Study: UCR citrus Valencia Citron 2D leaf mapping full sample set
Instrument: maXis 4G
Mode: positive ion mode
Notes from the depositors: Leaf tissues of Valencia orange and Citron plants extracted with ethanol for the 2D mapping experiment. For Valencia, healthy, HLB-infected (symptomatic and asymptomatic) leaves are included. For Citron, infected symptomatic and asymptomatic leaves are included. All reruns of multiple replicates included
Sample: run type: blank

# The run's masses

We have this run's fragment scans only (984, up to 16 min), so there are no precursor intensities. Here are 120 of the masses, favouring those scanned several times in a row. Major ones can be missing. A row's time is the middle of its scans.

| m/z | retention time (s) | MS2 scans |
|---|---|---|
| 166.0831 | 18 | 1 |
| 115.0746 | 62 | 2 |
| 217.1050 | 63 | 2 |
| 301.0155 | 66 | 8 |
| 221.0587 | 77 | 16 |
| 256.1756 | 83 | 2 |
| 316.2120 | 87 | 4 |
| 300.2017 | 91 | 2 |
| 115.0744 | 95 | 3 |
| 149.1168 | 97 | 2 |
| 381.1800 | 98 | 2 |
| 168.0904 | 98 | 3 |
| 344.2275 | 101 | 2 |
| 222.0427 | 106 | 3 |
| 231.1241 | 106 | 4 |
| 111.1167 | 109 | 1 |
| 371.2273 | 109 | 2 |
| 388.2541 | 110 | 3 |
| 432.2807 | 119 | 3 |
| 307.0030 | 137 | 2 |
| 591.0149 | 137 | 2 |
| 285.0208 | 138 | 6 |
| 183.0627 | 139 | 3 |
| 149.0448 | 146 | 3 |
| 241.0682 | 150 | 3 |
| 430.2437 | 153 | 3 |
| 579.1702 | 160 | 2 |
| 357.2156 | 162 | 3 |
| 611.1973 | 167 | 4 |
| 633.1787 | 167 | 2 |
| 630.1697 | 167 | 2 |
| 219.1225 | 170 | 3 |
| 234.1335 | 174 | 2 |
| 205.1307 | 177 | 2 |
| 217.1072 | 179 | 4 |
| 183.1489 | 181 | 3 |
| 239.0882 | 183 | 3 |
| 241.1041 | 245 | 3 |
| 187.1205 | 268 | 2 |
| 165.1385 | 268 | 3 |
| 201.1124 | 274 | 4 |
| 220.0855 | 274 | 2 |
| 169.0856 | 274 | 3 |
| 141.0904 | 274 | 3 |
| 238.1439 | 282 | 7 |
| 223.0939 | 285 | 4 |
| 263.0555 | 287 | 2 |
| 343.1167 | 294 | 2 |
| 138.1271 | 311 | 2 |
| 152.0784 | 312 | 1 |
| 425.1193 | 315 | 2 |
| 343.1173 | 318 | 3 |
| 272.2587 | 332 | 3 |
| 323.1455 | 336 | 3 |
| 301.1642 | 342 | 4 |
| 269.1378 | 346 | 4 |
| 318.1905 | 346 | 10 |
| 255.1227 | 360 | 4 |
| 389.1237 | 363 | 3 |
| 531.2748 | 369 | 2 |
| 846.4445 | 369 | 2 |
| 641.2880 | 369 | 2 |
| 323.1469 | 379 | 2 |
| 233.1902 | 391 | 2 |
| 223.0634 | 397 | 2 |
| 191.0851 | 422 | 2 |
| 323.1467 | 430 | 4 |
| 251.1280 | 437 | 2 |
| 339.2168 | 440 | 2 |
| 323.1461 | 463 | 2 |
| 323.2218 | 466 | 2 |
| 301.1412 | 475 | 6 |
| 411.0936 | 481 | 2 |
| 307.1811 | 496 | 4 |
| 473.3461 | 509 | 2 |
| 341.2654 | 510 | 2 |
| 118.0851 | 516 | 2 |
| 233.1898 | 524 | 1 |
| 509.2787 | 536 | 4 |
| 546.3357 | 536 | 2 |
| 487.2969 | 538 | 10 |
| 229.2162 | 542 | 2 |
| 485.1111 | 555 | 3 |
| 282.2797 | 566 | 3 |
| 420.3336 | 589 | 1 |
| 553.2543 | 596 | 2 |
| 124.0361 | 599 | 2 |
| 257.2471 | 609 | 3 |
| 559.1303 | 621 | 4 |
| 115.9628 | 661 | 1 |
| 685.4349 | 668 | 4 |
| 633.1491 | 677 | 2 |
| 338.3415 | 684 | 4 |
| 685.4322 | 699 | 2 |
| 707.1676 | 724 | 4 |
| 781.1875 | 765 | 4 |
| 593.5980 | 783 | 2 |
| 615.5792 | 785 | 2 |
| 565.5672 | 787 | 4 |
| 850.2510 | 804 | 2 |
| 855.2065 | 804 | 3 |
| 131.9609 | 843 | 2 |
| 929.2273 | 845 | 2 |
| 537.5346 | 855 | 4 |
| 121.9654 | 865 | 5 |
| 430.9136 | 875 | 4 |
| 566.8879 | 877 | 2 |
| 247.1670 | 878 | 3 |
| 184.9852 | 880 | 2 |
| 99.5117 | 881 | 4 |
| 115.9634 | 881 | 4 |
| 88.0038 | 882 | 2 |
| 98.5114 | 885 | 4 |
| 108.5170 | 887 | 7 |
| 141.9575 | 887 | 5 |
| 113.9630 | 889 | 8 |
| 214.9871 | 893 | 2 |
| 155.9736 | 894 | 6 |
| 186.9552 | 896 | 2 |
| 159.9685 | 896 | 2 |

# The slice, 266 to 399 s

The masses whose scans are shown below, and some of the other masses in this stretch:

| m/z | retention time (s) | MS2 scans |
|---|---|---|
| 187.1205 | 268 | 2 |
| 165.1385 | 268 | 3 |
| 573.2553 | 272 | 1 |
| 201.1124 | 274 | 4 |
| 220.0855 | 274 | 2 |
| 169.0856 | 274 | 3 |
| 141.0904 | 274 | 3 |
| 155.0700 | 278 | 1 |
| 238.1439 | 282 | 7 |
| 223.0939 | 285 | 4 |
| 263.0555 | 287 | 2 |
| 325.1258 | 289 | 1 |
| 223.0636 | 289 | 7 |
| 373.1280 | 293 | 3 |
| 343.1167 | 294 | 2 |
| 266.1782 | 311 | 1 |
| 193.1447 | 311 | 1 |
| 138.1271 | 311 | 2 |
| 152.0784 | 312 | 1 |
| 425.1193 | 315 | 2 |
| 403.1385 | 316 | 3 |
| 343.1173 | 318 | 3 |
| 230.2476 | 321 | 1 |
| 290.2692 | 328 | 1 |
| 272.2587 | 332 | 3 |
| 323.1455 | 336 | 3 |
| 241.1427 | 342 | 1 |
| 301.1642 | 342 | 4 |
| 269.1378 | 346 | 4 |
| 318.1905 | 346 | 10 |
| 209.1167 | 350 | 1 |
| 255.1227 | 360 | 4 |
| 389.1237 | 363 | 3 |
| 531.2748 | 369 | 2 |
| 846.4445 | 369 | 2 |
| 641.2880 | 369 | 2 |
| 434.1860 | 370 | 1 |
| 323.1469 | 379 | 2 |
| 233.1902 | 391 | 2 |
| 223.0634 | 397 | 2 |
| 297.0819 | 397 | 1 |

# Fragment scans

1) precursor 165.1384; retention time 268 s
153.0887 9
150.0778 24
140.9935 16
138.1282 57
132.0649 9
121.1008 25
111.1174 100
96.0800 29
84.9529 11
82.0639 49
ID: C10H17N2+; most likely C10H16N2 as [M+H]+. No structure assigned.
Assigned peaks: 138.1282 C9H16N+ (HCN lost) | 121.1008 C9H13+ (CH4N2 lost) | 111.1174 C8H15+ (C2H2N2 lost) | 96.0800 C6H10N+ (C4H7N lost) | 82.0639 C5H8N+ (C5H9N lost)

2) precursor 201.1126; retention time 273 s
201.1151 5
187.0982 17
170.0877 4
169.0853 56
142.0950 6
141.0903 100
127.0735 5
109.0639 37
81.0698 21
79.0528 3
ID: C10H17O4+; most likely C10H16O4 as [M+H]+. No structure assigned.
Candidates for C10H16O4 [M+H]+, with the chance of each: dimethyl cyclohexanedicarboxylate, COC(=O)C1CCC(C(=O)OC)CC1 (21%) | dimethyl cyclohexane-1,1-dicarboxylate, COC(=O)C1(C(=O)OC)CCCCC1 (8%) | dimethyl (1R,2R)-cyclohexane-1,2-dicarboxylate, COC(=O)C1CCCCC1C(=O)OC (4%) | dimethyl 3-methylcyclopentane-1,1-dicarboxylate, COC(=O)C1(C(=O)OC)CCC(C)C1 (4%) | something else (63%)
Assigned peaks: 169.0853 C9H13O3+ (CH4O lost) | 141.0903 C8H13O2+ (C2H4O2 lost) | 109.0639 C7H9O+ (C3H8O3 lost) | 81.0698 C6H9+ (C4H8O4 lost)

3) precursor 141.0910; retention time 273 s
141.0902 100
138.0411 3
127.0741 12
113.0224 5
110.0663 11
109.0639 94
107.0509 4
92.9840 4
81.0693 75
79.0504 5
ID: Ion formula C8H13O2+; adduct and structure open.
Assigned peaks: 141.0902 C8H13O2+ precursor | 127.0741 C7H11O2+ (CH2 lost) | 109.0639 C7H9O+ (CH4O lost) | 81.0693 C6H9+ (C2H4O2 lost)

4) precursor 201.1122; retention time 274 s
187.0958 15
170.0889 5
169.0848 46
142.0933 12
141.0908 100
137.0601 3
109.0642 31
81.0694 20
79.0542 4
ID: C10H17O4+; most likely C10H16O4 as [M+H]+. No structure assigned.
Candidates for C10H16O4 [M+H]+, with the chance of each: dimethyl cyclohexanedicarboxylate, COC(=O)C1CCC(C(=O)OC)CC1 (21%) | dimethyl cyclohexane-1,1-dicarboxylate, COC(=O)C1(C(=O)OC)CCCCC1 (8%) | dimethyl (1R,2R)-cyclohexane-1,2-dicarboxylate, COC(=O)C1CCCCC1C(=O)OC (4%) | dimethyl 3-methylcyclopentane-1,1-dicarboxylate, COC(=O)C1(C(=O)OC)CCC(C)C1 (4%) | something else (63%)
Assigned peaks: 187.0958 C9H15O4+ (CH2 lost) | 169.0848 C9H13O3+ (CH4O lost) | 141.0908 C8H13O2+ (C2H4O2 lost) | 109.0642 C7H9O+ (C3H8O3 lost) | 81.0694 C6H9+ (C4H8O4 lost)

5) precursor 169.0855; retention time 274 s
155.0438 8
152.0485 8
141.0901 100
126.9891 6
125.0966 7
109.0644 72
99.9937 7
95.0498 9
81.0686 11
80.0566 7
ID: Ion formula C9H13O3+; adduct and structure open.
Assigned peaks: 141.0901 C8H13O2+ (CO lost) | 125.0966 C8H13O+ (CO2 lost) | 109.0644 C7H9O+ (C2H4O2 lost) | 95.0498 C6H7O+ (C3H6O2 lost) | 81.0686 C6H9+ (C3H4O3 lost)

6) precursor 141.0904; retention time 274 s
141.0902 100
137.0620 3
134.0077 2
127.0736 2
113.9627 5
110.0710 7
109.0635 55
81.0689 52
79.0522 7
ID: Ion formula C8H13O2+; adduct and structure open.
Assigned peaks: 141.0902 C8H13O2+ precursor | 109.0635 C7H9O+ (CH4O lost) | 81.0689 C6H9+ (C2H4O2 lost)

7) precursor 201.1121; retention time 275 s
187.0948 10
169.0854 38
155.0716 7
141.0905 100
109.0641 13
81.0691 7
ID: C10H17O4+; most likely C10H16O4 as [M+H]+. No structure assigned.
Candidates for C10H16O4 [M+H]+, with the chance of each: dimethyl cyclohexanedicarboxylate, COC(=O)C1CCC(C(=O)OC)CC1 (21%) | dimethyl cyclohexane-1,1-dicarboxylate, COC(=O)C1(C(=O)OC)CCCCC1 (8%) | dimethyl (1R,2R)-cyclohexane-1,2-dicarboxylate, COC(=O)C1CCCCC1C(=O)OC (4%) | dimethyl 3-methylcyclopentane-1,1-dicarboxylate, COC(=O)C1(C(=O)OC)CCC(C)C1 (4%) | something else (63%)
Assigned peaks: 187.0948 C9H15O4+ (CH2 lost) | 169.0854 C9H13O3+ (CH4O lost) | 141.0905 C8H13O2+ (C2H4O2 lost) | 109.0641 C7H9O+ (C3H8O3 lost) | 81.0691 C6H9+ (C4H8O4 lost)

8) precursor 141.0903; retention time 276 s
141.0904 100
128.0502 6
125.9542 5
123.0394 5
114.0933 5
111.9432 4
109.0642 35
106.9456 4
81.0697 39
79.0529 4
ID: Ion formula C8H13O2+; adduct and structure open.
Candidates for C8H12O2 [M+H]+, with the chance of each: methyl 5-methylcyclopentene-1-carboxylate, COC(=O)C1=CCCC1C (10%) | methyl spiro[2.3]hexane-6-carboxylate, COC(=O)C1CCC12CC2 (9%) | methyl 3-methylcyclopentene-1-carboxylate, COC(=O)C1=CC(C)CC1 (7%) | something else (74%)
Assigned peaks: 141.0904 C8H13O2+ precursor | 109.0642 C7H9O+ (CH4O lost) | 81.0697 C6H9+ (C2H4O2 lost) | 79.0529 C6H7+ (C2H6O2 lost)

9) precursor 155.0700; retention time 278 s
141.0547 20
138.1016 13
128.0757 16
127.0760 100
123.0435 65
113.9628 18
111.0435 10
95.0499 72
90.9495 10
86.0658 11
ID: Ion formula C8H11O3+; adduct and structure open.
Assigned peaks: 141.0547 C7H9O3+ (CH2 lost) | 127.0760 C7H11O2+ (CO lost) | 123.0435 C7H7O2+ (CH4O lost) | 111.0435 C6H7O2+ (C2H4O lost) | 95.0499 C6H7O+ (C2H4O2 lost)

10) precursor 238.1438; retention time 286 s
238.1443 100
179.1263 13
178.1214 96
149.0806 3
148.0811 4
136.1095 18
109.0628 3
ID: C13H20NO3+; most likely C13H19NO3 as [M+H]+. No structure assigned. A better scan would help confirm this.
Assigned peaks: 238.1443 C13H20NO3+ precursor | 178.1214 C11H16NO+ (C2H4O2 lost)

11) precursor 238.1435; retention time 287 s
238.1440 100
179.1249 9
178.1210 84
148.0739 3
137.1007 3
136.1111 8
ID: C13H20NO3+; most likely C13H19NO3 as [M+H]+. No structure assigned.
Assigned peaks: 238.1440 C13H20NO3+ precursor | 178.1210 C11H16NO+ (C2H4O2 lost) | 136.1111 C9H14N+ (C4H6O3 lost)

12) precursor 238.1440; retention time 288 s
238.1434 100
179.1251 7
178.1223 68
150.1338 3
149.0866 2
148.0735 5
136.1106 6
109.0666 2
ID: C13H20NO3+; most likely C13H19NO3 as [M+H]+. No structure assigned. A better scan would help confirm this.
Assigned peaks: 238.1434 C13H20NO3+ precursor | 178.1223 C11H16NO+ (C2H4O2 lost) | 136.1106 C9H14N+ (C4H6O3 lost)

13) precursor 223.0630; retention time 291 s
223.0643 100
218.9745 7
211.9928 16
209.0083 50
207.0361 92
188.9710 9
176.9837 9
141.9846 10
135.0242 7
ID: Likely siloxane background ion. A better scan would help confirm this.

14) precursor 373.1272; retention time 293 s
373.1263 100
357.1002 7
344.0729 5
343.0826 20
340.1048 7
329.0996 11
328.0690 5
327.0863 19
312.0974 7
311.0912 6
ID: [M+H]+ of C20H20O7; a weak lead is Sinensetin, COc1ccc(-c2cc(=O)c3c(OC)c(OC)c(OC)cc3o2)cc1OC or something close to it.

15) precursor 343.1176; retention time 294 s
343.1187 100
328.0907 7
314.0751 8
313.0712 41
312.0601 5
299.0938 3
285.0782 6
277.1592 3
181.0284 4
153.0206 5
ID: C19H19O6+; most likely C19H18O6 as [M+H]+. No structure assigned.
Assigned peaks: 343.1187 C19H19O6+ precursor | 313.0712 C17H13O6+ (C2H6 lost)

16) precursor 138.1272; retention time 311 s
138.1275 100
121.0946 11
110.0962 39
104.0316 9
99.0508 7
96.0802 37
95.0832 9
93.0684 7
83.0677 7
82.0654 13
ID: C9H16N+; most likely C9H15N as [M+H]+. No structure assigned. A better scan would help confirm this.
Assigned peaks: 138.1275 C9H16N+ precursor | 110.0962 C7H12N+ (C2H4 lost) | 96.0802 C6H10N+ (C3H6 lost) | 93.0684 C7H9+ (C2H7N lost) | 82.0654 C5H8N+ (C4H8 lost)

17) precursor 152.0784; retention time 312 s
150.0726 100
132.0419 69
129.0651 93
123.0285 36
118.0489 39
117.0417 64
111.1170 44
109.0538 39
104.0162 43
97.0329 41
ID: Precursor loses H2O + NH3 to 117.0417.

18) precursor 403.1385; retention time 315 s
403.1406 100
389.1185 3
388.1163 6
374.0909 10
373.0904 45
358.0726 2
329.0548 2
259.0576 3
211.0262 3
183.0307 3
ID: Likely Nobiletin, COc1ccc(-c2cc(=O)c3c(OC)c(OC)c(OC)c(OC)c3o2)cc1OC or a close isomer (C21H22O8, [M+H]+). Class: Flavonoids.
Candidates for C21H22O8 [M+H]+, with the chance of each: Nobiletin, COc1ccc(-c2cc(=O)c3c(OC)c(OC)c(OC)c(OC)c3o2)cc1OC (35%) | COc1ccc(OC)c(-c2cc(=O)c3c(OC)c(OC)c(OC)c(OC)c3o2)c1 (10%) | 2-(2,4-dimethoxyphenyl)-5,6,7,8-tetramethoxychromen-4-one, COc1ccc(-c2cc(=O)c3c(OC)c(OC)c(OC)c(OC)c3o2)c(OC)c1 (3%) | something else (52%)
Assigned peaks: 403.1406 C21H23O8+ precursor | 373.0904 C19H17O8+ (C2H6 lost) | 259.0576 C14H11O5+ (C7H12O3 lost)

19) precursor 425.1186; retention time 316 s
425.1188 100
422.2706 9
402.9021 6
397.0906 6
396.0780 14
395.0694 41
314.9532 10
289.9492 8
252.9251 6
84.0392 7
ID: Comes out with scan 18, and the two masses fit one molecule, C21H22O8, as [M+H]+ there and [M+Na]+ here. The ion is then C21H22NaO8+.

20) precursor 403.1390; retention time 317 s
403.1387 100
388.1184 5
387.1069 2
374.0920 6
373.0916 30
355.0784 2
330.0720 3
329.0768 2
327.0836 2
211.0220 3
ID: [M+H]+ of C21H22O8; a weak lead is Nobiletin, COc1ccc(-c2cc(=O)c3c(OC)c(OC)c(OC)c(OC)c3o2)cc1OC or something close to it. Class: Flavonoids.
Candidates for C21H22O8 [M+H]+, with the chance of each: Nobiletin, COc1ccc(-c2cc(=O)c3c(OC)c(OC)c(OC)c(OC)c3o2)cc1OC (26%) | COc1ccc(OC)c(-c2cc(=O)c3c(OC)c(OC)c(OC)c(OC)c3o2)c1 (12%) | something else (62%)
Assigned peaks: 403.1387 C21H23O8+ precursor | 387.1069 C20H19O8+ (CH4 lost) | 373.0916 C19H17O8+ (C2H6 lost) | 355.0784 C19H15O7+ | 327.0836 C18H15O6+ (C3H8O2 lost) | 211.0220 C9H7O6+ (C12H16O2 lost)

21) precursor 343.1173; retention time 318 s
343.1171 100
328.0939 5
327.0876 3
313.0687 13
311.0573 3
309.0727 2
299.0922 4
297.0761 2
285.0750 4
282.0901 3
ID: Formula C19H18O6, ion [M+H]+. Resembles Scutellarein tetramethyl ether (O(C)c1c(OC)c(OC)cc2oc(-c3ccc(OC)cc3)cc(=O)c12) but not peak for peak; possibly an isomer. (Phenylpropanoids and polyketides > Flavonoids).
Assigned peaks: 343.1171 C19H19O6+ precursor | 327.0876 C18H15O6+ (CH4 lost) | 313.0687 C17H13O6+ (C2H6 lost) | 309.0727 C18H13O5+ | 299.0922 C17H15O5+ (C2H4O lost) | 297.0761 C17H13O5+ (C2H6O lost) | 285.0750 C16H13O5+ (C3H6O lost)

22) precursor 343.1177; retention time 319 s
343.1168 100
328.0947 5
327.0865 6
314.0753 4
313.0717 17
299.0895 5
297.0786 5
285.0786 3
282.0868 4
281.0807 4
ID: Scutellarein tetramethyl ether, COc1ccc(-c2cc(=O)c3c(OC)c(OC)c(OC)cc3o2)cc1 or a close isomer (C19H18O6, [M+H]+).
Candidates for C19H18O6 [M+H]+, with the chance of each: Scutellarein tetramethyl ether, COc1ccc(-c2cc(=O)c3c(OC)c(OC)c(OC)cc3o2)cc1 (40%) | 2-(4-hydroxy-3-methylphenyl)-5,6,7-trimethoxychromen-4-one, COc1cc2oc(-c3ccc(O)c(C)c3)cc(=O)c2c(OC)c1OC (3%) | something else (57%)
Assigned peaks: 343.1168 C19H19O6+ precursor | 327.0865 C18H15O6+ (CH4 lost) | 313.0717 C17H13O6+ (C2H6 lost) | 299.0895 C17H15O5+ (C2H4O lost) | 281.0807 C17H13O4+ (C2H6O2 lost)

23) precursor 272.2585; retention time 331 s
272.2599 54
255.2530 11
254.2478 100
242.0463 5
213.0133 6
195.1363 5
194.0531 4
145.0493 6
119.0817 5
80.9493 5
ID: C16H34NO2+; most likely C16H33NO2 as [M+H]+. No structure assigned.
Assigned peaks: 272.2599 C16H34NO2+ precursor | 254.2478 C16H32NO+ (H2O lost)

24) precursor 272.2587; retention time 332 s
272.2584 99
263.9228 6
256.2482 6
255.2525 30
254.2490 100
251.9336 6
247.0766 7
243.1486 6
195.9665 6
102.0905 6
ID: C16H34NO2+; most likely C16H33NO2 as [M+H]+. No structure assigned.
Assigned peaks: 272.2584 C16H34NO2+ precursor | 254.2490 C16H32NO+ (H2O lost) | 102.0905 C5H12NO+ (C11H22O lost)

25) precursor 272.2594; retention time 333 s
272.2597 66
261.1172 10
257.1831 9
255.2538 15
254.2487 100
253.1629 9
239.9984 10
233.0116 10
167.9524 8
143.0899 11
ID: Ion formula C16H34NO2+; adduct and structure open.
Assigned peaks: 272.2597 C16H34NO2+ precursor | 254.2487 C16H32NO+ (H2O lost)

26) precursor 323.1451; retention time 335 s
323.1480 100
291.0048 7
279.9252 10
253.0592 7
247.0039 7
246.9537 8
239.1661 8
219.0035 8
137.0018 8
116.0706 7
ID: Ion formula probably C15H24NaO6+. This ion alone may not settle the call.

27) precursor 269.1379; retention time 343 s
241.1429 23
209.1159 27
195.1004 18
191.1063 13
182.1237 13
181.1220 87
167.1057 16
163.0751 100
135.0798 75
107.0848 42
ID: Ion formula C14H21O5+; adduct and structure open.
Assigned peaks: 241.1429 C13H21O4+ (CO lost) | 209.1159 C12H17O3+ (C2H4O2 lost) | 195.1004 C11H15O3+ (C3H6O2 lost) | 191.1063 C12H15O2+ (C2H6O3 lost) | 181.1220 C11H17O2+ (C3H4O3 lost) | 167.1057 C10H15O2+ (C4H6O3 lost) | 163.0751 C10H11O2+ (C4H10O3 lost) | 135.0798 C9H11O+ (C5H10O4 lost) | 107.0848 C8H11+ (C6H10O5 lost)

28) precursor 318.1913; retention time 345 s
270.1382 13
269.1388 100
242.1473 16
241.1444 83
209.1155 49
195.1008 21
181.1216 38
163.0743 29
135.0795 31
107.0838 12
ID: C15H28NO6+; most likely C15H24O6 as [M+NH4]+. No structure assigned. A better scan would help confirm this.
Assigned peaks: 269.1388 C14H21O5+ | 241.1444 C13H21O4+ (C2H7NO2 lost) | 209.1155 C12H17O3+ | 181.1216 C11H17O2+ (C4H11NO4 lost) | 163.0743 C10H11O2+ | 135.0795 C9H11O+ | 107.0838 C8H11+

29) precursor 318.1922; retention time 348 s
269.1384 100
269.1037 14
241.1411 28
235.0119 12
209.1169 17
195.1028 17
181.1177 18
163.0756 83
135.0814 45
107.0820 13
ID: C15H28NO6+; most likely C15H24O6 as [M+NH4]+. No structure assigned. A better scan would help confirm this.
Assigned peaks: 269.1384 C14H21O5+ | 241.1411 C13H21O4+ (C2H7NO2 lost) | 209.1169 C12H17O3+ | 163.0756 C10H11O2+ | 135.0814 C9H11O+

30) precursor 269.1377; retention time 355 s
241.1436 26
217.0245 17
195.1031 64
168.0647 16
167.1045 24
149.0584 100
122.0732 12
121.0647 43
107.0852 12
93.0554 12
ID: Ion formula probably C14H21O5+. A better scan would help confirm this.
Assigned peaks: 241.1436 C13H21O4+ (CO lost) | 149.0584 C9H9O2+ (C5H12O3 lost) | 121.0647 C8H9O+ (C6H12O4 lost) | 107.0852 C8H11+ (C6H10O5 lost) | 93.0554 C3H9O3+ (C11H12O2 lost)

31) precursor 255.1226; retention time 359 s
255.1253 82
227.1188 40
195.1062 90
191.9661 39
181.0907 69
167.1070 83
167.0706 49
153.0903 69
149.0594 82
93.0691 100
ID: Precursor loses C6H10O5 to 93.0691.

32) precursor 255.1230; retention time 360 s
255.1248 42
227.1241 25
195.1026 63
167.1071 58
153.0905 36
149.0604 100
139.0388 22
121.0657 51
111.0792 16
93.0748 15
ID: C13H19O5+; most likely C13H18O5 as [M+H]+. No structure assigned.
Assigned peaks: 255.1248 C13H19O5+ precursor | 195.1026 C11H15O3+ (C2H4O2 lost) | 167.1071 C10H15O2+ (C3H4O3 lost) | 153.0905 C9H13O2+ (C4H6O3 lost) | 149.0604 C9H9O2+ (C4H10O3 lost) | 139.0388 C7H7O3+ (C6H12O2 lost) | 121.0657 C8H9O+ (C5H10O4 lost) | 111.0792 C7H11O+ (C6H8O4 lost)

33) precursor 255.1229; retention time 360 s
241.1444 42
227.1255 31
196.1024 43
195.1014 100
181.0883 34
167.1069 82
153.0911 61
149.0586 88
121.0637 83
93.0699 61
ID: Ion formula probably C13H19O5+. Some main peaks are unassigned, so the spectrum may be mixed.

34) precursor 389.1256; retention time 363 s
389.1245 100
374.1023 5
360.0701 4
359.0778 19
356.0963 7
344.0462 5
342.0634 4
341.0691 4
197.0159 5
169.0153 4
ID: Ion formula C20H21O8+; adduct and structure open. A better scan would help confirm this.

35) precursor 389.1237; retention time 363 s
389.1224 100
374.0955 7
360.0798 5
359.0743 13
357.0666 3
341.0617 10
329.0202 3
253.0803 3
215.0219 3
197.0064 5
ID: Ion formula probably C20H21O8+.

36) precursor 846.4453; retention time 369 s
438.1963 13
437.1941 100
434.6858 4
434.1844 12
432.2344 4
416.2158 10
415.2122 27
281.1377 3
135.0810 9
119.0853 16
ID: [2M+NH4]+ of C24H30O6; a weak lead is Dimethyldibenzylidene sorbitol, Cc1ccc(C2OC3COC(c4ccc(C)c(C)c4)OC3C(C(O)CO)O2)cc1C or something close to it. This ion alone may not settle the call.
Assigned peaks: 437.1941 C26H29O6+ | 415.2122 C24H31O6+ | 135.0810 C9H11O+ | 119.0853 C9H11+

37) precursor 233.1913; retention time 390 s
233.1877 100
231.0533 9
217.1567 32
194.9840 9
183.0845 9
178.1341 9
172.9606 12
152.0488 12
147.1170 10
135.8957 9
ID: Unknown.

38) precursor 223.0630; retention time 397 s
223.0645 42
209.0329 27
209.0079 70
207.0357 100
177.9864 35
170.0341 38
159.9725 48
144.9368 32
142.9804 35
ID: Likely siloxane background ion. A better scan would help confirm this.

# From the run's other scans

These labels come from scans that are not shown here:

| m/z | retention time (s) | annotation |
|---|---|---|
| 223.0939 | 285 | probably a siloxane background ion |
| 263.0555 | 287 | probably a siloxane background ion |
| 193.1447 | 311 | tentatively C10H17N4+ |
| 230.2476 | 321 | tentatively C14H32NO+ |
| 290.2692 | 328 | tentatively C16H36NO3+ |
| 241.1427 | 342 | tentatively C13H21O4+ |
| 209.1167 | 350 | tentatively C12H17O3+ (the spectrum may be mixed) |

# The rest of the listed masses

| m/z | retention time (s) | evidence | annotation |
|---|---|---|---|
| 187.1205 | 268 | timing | probably [M+Na]+ of the molecule that gives 165.1385 (C10H16N2) |
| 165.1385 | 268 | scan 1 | probably C10H16N2 [M+H]+ |
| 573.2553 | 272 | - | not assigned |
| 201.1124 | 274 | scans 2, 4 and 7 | probably C10H16O4 [M+H]+ |
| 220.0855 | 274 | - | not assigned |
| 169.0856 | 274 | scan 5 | C9H13O3+ |
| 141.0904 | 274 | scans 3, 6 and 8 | C8H13O2+ |
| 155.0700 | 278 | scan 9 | C8H11O3+ |
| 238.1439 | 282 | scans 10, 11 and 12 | probably C13H19NO3 [M+H]+ |
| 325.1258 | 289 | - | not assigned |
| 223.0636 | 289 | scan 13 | probably a siloxane background ion |
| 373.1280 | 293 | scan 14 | tentatively Sinensetin or an isomer, C20H20O7 [M+H]+ |
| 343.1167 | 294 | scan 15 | probably C19H18O6 [M+H]+ |
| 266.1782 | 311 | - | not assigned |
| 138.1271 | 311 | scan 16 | probably C9H15N [M+H]+ |
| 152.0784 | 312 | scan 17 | not assigned |
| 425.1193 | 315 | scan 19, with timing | probably [M+Na]+ of the molecule that gives 403.1385 (likely Nobiletin or an isomer) |
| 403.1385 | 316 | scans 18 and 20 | likely Nobiletin or an isomer, C21H22O8 [M+H]+ |
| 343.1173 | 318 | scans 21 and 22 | Scutellarein tetramethyl ether or an isomer, C19H18O6 [M+H]+ |
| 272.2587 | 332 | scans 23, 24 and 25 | probably C16H33NO2 [M+H]+ |
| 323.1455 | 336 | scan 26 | tentatively C15H24NaO6+ |
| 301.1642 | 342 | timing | probably [M+H]+ of the molecule that gives 318.1905 (C15H24O6) |
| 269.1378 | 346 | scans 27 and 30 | C14H21O5+ |
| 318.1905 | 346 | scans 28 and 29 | probably C15H24O6 [M+NH4]+ |
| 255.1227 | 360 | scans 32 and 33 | probably C13H18O5 [M+H]+ |
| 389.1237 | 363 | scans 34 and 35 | probably C20H21O8+ |
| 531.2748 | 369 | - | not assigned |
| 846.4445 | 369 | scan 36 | tentatively Dimethyldibenzylidene sorbitol or an isomer, C24H30O6 [2M+NH4]+ |
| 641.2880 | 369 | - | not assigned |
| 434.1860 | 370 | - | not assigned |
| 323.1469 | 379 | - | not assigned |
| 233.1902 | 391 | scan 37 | not assigned |
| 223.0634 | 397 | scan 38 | probably a siloxane background ion |
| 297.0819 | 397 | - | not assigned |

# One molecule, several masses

- At 268 s, 2 masses probably come from one molecule, C10H16N2: 165.1385 [M+H]+ and 187.1205 [M+Na]+.
- At 316 s, 2 masses probably come from one molecule, likely Nobiletin or an isomer (C21H22O8): 403.1385 [M+H]+ and 425.1193 [M+Na]+.
- At 346 s, 2 masses probably come from one molecule, C15H24O6: 318.1905 [M+NH4]+ and 301.1642 [M+H]+.